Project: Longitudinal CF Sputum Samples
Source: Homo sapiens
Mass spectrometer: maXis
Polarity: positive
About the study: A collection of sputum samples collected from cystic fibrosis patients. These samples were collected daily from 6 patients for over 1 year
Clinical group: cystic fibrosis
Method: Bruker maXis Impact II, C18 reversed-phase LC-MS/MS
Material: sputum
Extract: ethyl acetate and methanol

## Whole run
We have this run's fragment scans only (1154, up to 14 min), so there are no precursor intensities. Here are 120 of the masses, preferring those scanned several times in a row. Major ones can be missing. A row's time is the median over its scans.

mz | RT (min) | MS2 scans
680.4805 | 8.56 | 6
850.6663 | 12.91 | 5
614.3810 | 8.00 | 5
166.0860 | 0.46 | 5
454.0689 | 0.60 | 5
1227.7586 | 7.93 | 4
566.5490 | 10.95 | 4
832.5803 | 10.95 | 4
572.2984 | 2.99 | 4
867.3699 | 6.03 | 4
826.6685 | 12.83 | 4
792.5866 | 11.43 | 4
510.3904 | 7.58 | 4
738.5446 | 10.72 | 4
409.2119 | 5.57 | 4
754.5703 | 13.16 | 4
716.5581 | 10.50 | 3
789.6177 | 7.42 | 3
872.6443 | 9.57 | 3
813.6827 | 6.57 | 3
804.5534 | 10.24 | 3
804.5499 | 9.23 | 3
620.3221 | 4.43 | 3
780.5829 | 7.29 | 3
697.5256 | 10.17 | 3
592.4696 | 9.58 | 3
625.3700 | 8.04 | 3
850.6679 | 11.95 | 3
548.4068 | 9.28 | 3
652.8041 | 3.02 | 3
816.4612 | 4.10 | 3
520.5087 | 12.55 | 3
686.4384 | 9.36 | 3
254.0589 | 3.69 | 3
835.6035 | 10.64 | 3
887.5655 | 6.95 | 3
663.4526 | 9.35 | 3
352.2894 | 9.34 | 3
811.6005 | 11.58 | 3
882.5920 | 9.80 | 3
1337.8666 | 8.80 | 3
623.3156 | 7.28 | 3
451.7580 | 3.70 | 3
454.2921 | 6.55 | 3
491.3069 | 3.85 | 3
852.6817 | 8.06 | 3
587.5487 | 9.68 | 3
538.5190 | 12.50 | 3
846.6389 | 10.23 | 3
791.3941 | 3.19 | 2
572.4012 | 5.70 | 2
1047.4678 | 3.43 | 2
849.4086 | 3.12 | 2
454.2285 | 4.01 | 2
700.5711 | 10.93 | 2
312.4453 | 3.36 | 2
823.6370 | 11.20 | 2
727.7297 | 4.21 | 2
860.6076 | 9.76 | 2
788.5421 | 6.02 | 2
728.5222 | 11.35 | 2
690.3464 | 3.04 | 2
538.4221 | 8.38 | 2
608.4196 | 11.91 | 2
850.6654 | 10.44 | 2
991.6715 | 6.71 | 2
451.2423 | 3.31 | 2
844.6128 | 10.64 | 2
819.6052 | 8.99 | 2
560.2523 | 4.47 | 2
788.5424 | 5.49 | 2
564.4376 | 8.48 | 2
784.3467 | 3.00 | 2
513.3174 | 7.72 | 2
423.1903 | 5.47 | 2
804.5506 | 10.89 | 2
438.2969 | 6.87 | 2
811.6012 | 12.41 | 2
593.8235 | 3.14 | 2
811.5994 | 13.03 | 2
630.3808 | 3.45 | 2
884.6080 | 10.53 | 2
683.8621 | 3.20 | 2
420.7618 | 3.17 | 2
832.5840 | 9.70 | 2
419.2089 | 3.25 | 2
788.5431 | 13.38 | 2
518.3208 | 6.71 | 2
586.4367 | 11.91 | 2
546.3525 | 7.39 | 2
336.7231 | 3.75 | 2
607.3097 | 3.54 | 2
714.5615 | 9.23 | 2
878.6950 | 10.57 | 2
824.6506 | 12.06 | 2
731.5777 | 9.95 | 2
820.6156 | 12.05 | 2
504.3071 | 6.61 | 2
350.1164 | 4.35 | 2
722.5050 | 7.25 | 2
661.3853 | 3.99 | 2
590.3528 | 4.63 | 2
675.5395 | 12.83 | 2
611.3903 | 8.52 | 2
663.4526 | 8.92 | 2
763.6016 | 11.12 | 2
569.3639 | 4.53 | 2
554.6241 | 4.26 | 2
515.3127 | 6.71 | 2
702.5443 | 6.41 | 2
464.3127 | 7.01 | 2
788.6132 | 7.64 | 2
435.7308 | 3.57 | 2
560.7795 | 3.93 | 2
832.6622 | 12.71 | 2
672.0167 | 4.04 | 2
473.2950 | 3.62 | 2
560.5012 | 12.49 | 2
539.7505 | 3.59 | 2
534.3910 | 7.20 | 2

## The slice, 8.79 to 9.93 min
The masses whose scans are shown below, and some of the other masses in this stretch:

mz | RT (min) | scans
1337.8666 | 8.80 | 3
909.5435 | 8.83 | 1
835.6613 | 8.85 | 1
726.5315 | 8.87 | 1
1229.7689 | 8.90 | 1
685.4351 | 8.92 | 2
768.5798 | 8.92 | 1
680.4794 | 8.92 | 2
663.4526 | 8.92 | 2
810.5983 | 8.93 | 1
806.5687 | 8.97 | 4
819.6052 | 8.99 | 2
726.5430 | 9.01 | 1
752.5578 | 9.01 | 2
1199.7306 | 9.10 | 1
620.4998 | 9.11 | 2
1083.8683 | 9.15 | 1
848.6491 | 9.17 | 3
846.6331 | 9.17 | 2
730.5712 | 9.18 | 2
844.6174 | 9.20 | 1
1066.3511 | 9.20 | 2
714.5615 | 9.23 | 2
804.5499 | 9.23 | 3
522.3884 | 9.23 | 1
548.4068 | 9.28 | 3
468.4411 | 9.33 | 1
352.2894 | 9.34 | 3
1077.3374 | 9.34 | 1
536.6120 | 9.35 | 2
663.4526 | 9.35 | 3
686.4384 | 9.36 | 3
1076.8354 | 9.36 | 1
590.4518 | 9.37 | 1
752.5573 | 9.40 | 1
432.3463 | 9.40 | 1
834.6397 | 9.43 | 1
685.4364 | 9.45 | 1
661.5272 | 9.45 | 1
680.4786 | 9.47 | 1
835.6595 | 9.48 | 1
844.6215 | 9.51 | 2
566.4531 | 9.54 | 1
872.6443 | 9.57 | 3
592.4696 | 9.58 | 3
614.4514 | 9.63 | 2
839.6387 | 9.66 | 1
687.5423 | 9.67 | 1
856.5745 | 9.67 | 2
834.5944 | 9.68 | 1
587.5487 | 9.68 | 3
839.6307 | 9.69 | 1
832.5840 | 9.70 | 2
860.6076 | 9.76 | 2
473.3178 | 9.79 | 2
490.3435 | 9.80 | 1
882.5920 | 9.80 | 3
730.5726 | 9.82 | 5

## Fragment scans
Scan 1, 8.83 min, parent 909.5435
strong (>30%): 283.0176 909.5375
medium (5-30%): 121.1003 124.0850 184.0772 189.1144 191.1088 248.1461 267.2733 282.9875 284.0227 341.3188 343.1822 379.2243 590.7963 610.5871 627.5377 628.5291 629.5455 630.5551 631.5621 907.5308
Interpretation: C47H83NaO13P+; most likely C47H83O13P as [M+Na]+. No structure assigned. Estimated probability 0.75. Likely class: Glycerophospholipids.
Fragment ions:
121.1003 = C9H13+
283.0176 = C6H13NaO9P+
627.5377 = C41H71O4+

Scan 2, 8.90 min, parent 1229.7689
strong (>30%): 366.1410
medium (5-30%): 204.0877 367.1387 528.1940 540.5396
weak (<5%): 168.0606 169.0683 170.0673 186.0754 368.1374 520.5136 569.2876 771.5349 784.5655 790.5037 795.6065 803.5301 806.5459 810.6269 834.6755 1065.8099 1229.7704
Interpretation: Ion formula probably C60H113N2O23+. Estimated probability 0.59.
Candidates for C60H112N2O23 [M+H]+, with the chance of each:
0.21 GA1 d18:0/13:0, CCCCCCCCCCCCCCCC(=O)NC(COC1OC(CO)C(OC2OC(CO)C(OC3OC(CO)C(O)C(OC4OC(CO)C(O)C(O)C4O)C3NC(C)=O)C(O)C2O)C(O)C1O)C(O)CCCCCCCCCCCCCCC
0.13 GA1 d20:0/14:0, CCCCCCCCCCCCCCCCCC(O)C(COC1OC(CO)C(OC2OC(CO)C(OC3OC(CO)C(O)C(OC4OC(CO)C(O)C(O)C4O)C3NC(C)=O)C(O)C2O)C(O)C1O)NC(=O)CCCCCCCCCCCCC
0.03 iGb4Cer d18:0/16:0, CCCCCCCCCCCCCCCC(=O)NC(COC1OC(CO)C(OC2OC(CO)C(O)C(OC3OC(CO)C(O)C(OC4OC(CO)C(O)C(O)C4NC(C)=O)C3O)C2O)C(O)C1O)C(O)CCCCCCCCCCCCCCC
0.63 other
Fragment ions:
204.0877 = C11H12N2O2+•
367.1387 = C18H23O8+
810.6269 = C43H88NO12+
1229.7704 = C60H113N2O23+ precursor

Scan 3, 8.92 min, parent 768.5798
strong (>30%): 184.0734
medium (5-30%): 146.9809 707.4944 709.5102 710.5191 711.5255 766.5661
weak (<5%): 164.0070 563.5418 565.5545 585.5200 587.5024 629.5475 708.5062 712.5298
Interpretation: Ion formula probably C44H81NO7P+. The selected precursor is its M+2 isotope peak. Estimated probability 0.57.

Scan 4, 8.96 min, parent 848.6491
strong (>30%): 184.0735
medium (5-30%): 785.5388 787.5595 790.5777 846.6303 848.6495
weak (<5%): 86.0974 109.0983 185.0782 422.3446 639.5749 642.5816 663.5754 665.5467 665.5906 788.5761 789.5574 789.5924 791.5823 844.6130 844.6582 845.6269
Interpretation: Level 3: PC O-42:6 | C50H90NO7P | [M+H]+.
Fragment ions:
790.5777 = C46H81NO7P+ loss of C4H10
848.6495 = C50H91NO7P+ precursor

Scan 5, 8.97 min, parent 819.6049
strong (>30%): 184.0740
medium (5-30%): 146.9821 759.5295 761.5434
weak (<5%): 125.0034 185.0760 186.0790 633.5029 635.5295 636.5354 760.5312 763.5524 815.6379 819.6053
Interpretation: Ion formula probably C48H85NO7P+. The selected precursor is its M+1 isotope peak. Estimated probability 0.69.

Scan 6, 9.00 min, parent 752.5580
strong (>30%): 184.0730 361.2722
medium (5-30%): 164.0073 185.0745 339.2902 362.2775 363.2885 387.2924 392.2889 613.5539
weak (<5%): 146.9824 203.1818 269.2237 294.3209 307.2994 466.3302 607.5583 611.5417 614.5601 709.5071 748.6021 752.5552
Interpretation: Ion formula C43H79NO7P+; adduct and structure open. Estimated probability 0.99. Likely class: Glycerophospholipids.
Fragment ions:
307.2994 = C21H39O+
339.2902 = C21H39O3+
361.2722 = C23H37O3+
363.2885 = C23H39O3+
392.2889 = C20H43NO4P+
613.5539 = C41H73O3+
752.5552 = C43H79NO7P+ precursor

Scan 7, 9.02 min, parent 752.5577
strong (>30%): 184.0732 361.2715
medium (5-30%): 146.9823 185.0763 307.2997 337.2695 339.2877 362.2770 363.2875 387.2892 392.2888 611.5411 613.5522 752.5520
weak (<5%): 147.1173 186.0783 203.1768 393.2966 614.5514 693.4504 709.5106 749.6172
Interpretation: Ion formula C43H79NO7P+; adduct and structure open. Estimated probability 0.99. Likely class: Glycerophospholipids.
Fragment ions:
307.2997 = C21H39O+
339.2877 = C21H39O3+
361.2715 = C23H37O3+
363.2875 = C23H39O3+
387.2892 = C25H39O3+
392.2888 = C24H40O4+•
611.5411 = C41H71O3+
613.5522 = C41H73O3+
752.5520 = C43H79NO7P+ precursor

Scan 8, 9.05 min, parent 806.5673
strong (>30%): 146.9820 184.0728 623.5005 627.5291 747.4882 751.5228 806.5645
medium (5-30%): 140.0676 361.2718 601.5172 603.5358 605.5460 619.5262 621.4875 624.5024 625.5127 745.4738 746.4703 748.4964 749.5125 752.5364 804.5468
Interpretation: A weak lead: PC 38:6, C46H80NO8P, [M+H]+. Estimated probability 0.59.
Fragment ions:
361.2718 = C23H37O3+
601.5172 = C39H69O4+
605.5460 = C39H73O4+
619.5262 = C39H71O5+
749.5125 = C43H74O8P+ loss of C3H7N
751.5228 = C43H76O8P+ loss of C3H5N
752.5364 = C46H75NO5P+ loss of 3 H2O
806.5645 = C46H81NO8P+ precursor

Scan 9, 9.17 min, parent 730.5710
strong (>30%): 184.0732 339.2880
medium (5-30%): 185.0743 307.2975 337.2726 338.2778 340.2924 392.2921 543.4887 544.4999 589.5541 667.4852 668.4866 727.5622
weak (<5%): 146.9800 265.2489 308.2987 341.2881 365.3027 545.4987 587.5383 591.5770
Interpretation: Ion formula C41H81NO7P+; adduct and structure open. Estimated probability 1.00. Likely class: Glycerophospholipids.
Fragment ions:
307.2975 = C21H39O+
337.2726 = C21H37O3+
339.2880 = C21H39O3+
365.3027 = C23H41O3+
543.4887 = C33H68O3P+
589.5541 = C39H73O3+

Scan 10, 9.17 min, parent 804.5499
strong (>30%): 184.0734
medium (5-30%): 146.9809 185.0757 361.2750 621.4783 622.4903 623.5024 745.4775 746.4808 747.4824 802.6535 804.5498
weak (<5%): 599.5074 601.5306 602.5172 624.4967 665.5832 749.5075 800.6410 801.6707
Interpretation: Lipid PC 38:7 (C46H78NO8P, [M+H]+); chains and positions are not fixed. Estimated probability 0.90.
Fragment ions:
745.4775 = C43H70O8P+ loss of C3H9N
747.4824 = C42H70NO8P+•
804.5498 = C46H79NO8P+ precursor

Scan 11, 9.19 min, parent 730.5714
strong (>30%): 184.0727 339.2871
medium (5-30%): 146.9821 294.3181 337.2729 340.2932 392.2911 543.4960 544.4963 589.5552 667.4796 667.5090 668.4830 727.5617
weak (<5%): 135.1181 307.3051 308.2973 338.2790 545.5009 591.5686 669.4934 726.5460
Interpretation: Ion formula C41H81NO7P+; adduct and structure open. Estimated probability 1.00. Likely class: Glycerophospholipids.
Fragment ions:
337.2729 = C21H37O3+
339.2871 = C21H39O3+
392.2911 = C20H43NO4P+
589.5552 = C39H73O3+
591.5686 = C39H75O3+
667.5090 = C39H72O6P+

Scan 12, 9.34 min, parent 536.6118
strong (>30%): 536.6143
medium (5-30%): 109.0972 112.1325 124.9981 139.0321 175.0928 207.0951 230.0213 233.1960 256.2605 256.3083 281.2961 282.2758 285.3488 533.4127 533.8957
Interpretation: Ion formula C37H78N+; adduct and structure open. A better scan would help confirm this.

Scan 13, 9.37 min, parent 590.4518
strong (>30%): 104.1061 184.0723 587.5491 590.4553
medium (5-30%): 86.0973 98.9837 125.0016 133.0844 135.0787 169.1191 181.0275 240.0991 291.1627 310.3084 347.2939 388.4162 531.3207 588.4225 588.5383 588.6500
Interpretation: A weak lead: LPC O-24:2, C32H64NO6P, [M+H]+. A better scan would help confirm this. Estimated probability 0.69.
Fragment ions:
86.0973 = C5H12N+
98.9837 = H4O4P+
104.1061 = C5H14NO+
240.0991 = C8H19NO5P+
310.3084 = C20H40NO+
590.4553 = C32H65NO6P+ precursor

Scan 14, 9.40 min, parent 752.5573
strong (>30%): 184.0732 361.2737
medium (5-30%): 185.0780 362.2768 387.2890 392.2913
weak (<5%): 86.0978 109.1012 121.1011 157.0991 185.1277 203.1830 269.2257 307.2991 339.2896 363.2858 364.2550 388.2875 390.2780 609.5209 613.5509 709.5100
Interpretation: Ion formula C43H79NO7P+; adduct and structure open. Estimated probability 0.99. Likely class: Glycerophospholipids.
Fragment ions:
269.2257 = C20H29+
361.2737 = C23H37O3+
387.2890 = C25H39O3+

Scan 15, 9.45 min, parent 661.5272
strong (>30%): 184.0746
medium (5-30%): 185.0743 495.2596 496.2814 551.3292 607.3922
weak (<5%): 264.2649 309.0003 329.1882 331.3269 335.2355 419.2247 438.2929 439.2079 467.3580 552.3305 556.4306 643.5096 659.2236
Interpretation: Fragments are those of a sphingomyelin. Mass fits SM 31:1;O2, C36H73N2O6P, as [M+H]+.

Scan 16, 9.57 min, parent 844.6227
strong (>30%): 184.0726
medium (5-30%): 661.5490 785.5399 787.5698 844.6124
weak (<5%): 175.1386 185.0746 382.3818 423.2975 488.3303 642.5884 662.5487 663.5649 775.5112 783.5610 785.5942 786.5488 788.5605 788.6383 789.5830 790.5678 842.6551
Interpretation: A weak lead: PC O-42:8, C50H86NO7P, [M+H]+. A better scan would help confirm this. Estimated probability 0.67.
Fragment ions:
788.5605 = C46H79NO7P+ loss of C4H8
844.6124 = C50H87NO7P+ precursor

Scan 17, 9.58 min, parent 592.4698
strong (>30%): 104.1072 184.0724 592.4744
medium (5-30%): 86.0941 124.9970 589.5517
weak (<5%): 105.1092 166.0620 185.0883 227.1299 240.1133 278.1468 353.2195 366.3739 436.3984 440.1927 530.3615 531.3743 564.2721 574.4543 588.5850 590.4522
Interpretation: [M+H]+ of C32H66NO6P. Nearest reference: LPC O-24:1; the fit is partial.
Fragment ions:
104.1072 = C5H14NO+
166.0620 = C5H13NO3P+
592.4744 = C32H67NO6P+ precursor

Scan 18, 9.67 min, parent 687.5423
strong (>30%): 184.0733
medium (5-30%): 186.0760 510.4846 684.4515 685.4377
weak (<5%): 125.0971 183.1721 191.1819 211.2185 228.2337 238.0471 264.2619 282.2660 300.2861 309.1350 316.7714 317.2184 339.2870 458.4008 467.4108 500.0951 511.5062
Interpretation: Lipid: SM 33:2;O2 (C38H75N2O6P, [M+H]+).
Fragment ions:
510.4846 = C32H64NO3+

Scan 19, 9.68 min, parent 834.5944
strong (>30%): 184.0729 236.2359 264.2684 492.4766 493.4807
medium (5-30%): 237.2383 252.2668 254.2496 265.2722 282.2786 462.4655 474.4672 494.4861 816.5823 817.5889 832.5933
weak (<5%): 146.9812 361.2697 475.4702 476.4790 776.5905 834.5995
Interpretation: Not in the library, but it fragments like Hex2Cer 34:1;O2 offset by -28.0313 = -C2H4. (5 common, 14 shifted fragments) Ion C44H84NO13+, neutral C44H83NO13. The link is tentative.
Fragment ions:
236.2359 = C16H30N+
252.2668 = C17H34N+
264.2684 = C18H34N+
282.2786 = C18H36NO+
462.4655 = C31H60NO+
474.4672 = C32H60NO+
476.4790 = C32H62NO+
492.4766 = C32H62NO2+
816.5823 = C44H82NO12+ loss of H2O
817.5889 = C44H83NO12+•

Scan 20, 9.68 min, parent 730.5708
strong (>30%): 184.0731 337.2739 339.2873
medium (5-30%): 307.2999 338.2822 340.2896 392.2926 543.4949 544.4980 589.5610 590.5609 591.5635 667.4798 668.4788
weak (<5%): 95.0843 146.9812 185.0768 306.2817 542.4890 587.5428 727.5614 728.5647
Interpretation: Ion formula C41H81NO7P+; adduct and structure open. Estimated probability 1.00.
Fragment ions:
307.2999 = C21H39O+
337.2739 = C21H37O3+
339.2873 = C21H39O3+
590.5609 = C35H77NO3P+

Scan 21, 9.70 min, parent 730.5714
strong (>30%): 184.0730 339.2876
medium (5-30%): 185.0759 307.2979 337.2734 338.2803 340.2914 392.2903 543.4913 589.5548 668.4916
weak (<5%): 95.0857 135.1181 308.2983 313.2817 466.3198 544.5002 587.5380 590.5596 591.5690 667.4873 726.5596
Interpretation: Ion formula C41H81NO7P+; adduct and structure open. Estimated probability 1.00. Likely class: Glycerophospholipids.
Fragment ions:
307.2979 = C21H39O+
337.2734 = C21H37O3+
338.2803 = C17H41NO3P+
339.2876 = C21H39O3+
392.2903 = C20H43NO4P+
543.4913 = C33H68O3P+
589.5548 = C39H73O3+
591.5690 = C39H75O3+

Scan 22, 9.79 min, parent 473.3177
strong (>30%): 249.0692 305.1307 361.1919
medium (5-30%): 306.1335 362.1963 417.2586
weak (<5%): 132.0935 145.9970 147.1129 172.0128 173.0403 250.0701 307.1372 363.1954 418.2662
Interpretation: C29H46O3P+; most likely C29H45O3P as [M+H]+. No structure assigned. Estimated probability 0.93. Likely class: Benzene and substituted derivatives.
Candidates for C29H45O3P [M+H]+, with the chance of each:
0.25 CC(C)(C)c1ccc(OP(C)(=O)Oc2ccc(C(C)(C)C)cc2C(C)(C)C)c(C(C)(C)C)c1
0.14 bis(2,4-ditert-butylphenyl) methyl phosphite, COP(Oc1ccc(C(C)(C)C)cc1C(C)(C)C)Oc1ccc(C(C)(C)C)cc1C(C)(C)C
0.11 Cc1cc(C(C)(C)C)c(OP(O)Oc2ccc(C(C)(C)C)cc2C(C)(C)C)c(C(C)(C)C)c1
0.50 other
Fragment ions:
305.1307 = C17H22O3P+
361.1919 = C21H30O3P+

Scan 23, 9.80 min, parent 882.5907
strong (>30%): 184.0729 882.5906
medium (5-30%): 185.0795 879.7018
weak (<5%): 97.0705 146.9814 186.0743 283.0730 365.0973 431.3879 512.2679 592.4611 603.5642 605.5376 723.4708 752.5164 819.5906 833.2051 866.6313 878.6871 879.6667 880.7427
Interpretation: Ion formula probably C48H85NO11P+. A better scan would help confirm this. Estimated probability 0.64.
Fragment ions:
185.0795 = C9H13O4+
431.3879 = C29H51O2+
882.5906 = C48H85NO11P+ precursor

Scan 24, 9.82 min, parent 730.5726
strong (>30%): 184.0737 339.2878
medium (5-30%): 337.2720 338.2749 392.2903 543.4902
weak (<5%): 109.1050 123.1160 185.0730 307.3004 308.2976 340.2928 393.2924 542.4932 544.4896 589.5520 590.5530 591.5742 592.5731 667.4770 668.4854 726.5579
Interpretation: Ion formula C41H81NO7P+; adduct and structure open. Estimated probability 1.00. Likely class: Glycerophospholipids.
Fragment ions:
337.2720 = C21H37O3+
339.2878 = C21H39O3+
392.2903 = C20H43NO4P+
543.4902 = C33H68O3P+
589.5520 = C39H73O3+

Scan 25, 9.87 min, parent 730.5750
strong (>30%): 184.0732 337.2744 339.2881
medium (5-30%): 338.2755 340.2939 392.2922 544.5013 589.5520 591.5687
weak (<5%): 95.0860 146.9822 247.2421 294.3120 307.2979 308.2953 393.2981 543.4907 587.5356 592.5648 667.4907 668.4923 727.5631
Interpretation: Ion formula C41H81NO7P+; adduct and structure open. Estimated probability 1.00. Likely class: Glycerophospholipids.
Fragment ions:
337.2744 = C21H37O3+
339.2881 = C21H39O3+
543.4907 = C33H68O3P+
587.5356 = C39H71O3+
589.5520 = C39H73O3+
591.5687 = C39H75O3+

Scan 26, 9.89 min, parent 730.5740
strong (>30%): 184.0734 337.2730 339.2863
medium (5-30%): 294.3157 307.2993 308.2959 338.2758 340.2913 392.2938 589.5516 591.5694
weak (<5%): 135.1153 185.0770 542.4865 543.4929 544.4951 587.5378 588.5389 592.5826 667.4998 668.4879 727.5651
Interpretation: Ion formula C41H81NO7P+; adduct and structure open. Estimated probability 1.00. Likely class: Glycerophospholipids.
Fragment ions:
294.3157 = C20H40N+
307.2993 = C21H39O+
308.2959 = C20H38NO+
337.2730 = C21H37O3+
339.2863 = C21H39O3+
587.5378 = C39H71O3+
589.5516 = C39H73O3+
591.5694 = C39H75O3+

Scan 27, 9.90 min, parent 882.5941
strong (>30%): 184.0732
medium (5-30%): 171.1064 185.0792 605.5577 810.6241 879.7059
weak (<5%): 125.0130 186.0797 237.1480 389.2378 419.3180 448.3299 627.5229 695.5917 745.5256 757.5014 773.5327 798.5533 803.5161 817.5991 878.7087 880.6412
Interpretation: PC 44:10, C52H84NO8P, [M+H]+; phosphatidylcholine by its class-specific fragments. Sum composition; the individual chains are not resolved.

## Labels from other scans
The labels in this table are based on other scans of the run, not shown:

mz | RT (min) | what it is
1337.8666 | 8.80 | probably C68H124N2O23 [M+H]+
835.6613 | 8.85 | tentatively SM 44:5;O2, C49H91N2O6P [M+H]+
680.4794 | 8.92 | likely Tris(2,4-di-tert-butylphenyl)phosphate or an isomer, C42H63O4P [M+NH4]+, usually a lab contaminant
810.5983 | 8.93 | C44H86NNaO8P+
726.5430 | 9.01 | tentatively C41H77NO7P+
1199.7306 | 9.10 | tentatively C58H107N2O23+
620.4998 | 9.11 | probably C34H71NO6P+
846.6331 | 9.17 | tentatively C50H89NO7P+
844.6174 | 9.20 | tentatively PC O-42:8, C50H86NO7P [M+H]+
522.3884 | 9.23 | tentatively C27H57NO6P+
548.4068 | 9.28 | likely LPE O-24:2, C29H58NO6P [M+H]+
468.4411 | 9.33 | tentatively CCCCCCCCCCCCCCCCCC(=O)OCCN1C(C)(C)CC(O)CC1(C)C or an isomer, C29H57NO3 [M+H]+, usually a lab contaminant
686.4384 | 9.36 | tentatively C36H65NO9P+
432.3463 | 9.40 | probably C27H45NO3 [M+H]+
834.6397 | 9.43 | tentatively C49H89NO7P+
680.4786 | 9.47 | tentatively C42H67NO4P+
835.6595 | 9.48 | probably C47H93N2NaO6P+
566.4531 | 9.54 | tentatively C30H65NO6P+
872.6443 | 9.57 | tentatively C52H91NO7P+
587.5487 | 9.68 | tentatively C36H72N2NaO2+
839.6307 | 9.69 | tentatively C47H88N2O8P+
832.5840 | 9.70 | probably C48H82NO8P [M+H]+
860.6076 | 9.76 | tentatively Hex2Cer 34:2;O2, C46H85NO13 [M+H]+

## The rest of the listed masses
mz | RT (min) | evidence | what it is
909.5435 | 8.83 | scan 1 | probably C47H83O13P [M+Na]+
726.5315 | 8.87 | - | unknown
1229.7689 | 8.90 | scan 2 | tentatively C60H113N2O23+
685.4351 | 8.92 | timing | probably [M+Na]+ of the molecule that gives 680.4794 (likely Tris(2,4-di-tert-butylphenyl)phosphate or an isomer), usually a lab contaminant
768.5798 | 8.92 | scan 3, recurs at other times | perhaps an isotope peak of C44H81NO7P+ (perhaps background, or a peak's tail)
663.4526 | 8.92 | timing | probably [M+H]+ of the molecule that gives 680.4794 (likely Tris(2,4-di-tert-butylphenyl)phosphate or an isomer), usually a lab contaminant
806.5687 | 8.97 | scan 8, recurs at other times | tentatively PC 38:6, C46H80NO8P [M+H]+ (perhaps background, or a peak's tail)
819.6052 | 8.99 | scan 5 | perhaps an isotope peak of C48H85NO7P+
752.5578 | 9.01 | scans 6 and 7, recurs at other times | C43H79NO7P+ (perhaps background, or a peak's tail)
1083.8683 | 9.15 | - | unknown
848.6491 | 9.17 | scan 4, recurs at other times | PC O-42:6, C50H90NO7P [M+H]+ (perhaps background, or a peak's tail)
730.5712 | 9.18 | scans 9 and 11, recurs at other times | C41H81NO7P+ (perhaps background, or a peak's tail)
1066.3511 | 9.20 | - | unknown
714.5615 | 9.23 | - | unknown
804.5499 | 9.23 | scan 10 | PC 38:7, C46H78NO8P [M+H]+
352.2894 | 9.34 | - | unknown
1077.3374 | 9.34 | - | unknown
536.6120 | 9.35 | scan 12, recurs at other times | probably C37H78N+ (perhaps background, or a peak's tail)
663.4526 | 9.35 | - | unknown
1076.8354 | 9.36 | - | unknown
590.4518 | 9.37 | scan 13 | tentatively LPC O-24:2, C32H64NO6P [M+H]+
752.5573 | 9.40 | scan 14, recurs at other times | C43H79NO7P+ (perhaps background, or a peak's tail)
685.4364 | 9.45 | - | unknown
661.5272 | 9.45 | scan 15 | SM 31:1;O2, C36H73N2O6P [M+H]+
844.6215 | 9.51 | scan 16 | tentatively PC O-42:8, C50H86NO7P [M+H]+
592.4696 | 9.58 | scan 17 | tentatively LPC O-24:1 or an isomer, C32H66NO6P [M+H]+
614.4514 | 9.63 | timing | probably [M+Na]+ of the molecule that gives 592.4696 (tentatively LPC O-24:1 or an isomer)
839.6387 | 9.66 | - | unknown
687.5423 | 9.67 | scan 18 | SM 33:2;O2, C38H75N2O6P [M+H]+
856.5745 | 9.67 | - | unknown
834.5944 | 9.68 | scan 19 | C44H84NO13+
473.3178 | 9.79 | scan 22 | probably C29H45O3P [M+H]+
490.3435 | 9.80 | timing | probably [M+NH4]+ of the molecule that gives 473.3178 (C29H45O3P)
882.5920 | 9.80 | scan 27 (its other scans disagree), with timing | PC 44:10, C52H84NO8P [M+H]+, though it may just be [M+Na]+ of the molecule that gives 860.6076 (tentatively Hex2Cer 34:2;O2)
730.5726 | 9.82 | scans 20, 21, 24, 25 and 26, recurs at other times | C41H81NO7P+ (perhaps background, or a peak's tail)

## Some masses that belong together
- At 8.92 min, 3 masses probably come from one molecule, likely Tris(2,4-di-tert-butylphenyl)phosphate or an isomer (C42H63O4P), usually a lab contaminant: 680.4794 [M+NH4]+, 663.4526 [M+H]+ and 685.4351 [M+Na]+.
- At 9.58 min, 2 masses probably come from one molecule, tentatively LPC O-24:1 or an isomer (C32H66NO6P): 592.4696 [M+H]+ and 614.4514 [M+Na]+.
- At 9.79 min, 2 masses probably come from one molecule, C29H45O3P: 473.3178 [M+H]+ and 490.3435 [M+NH4]+.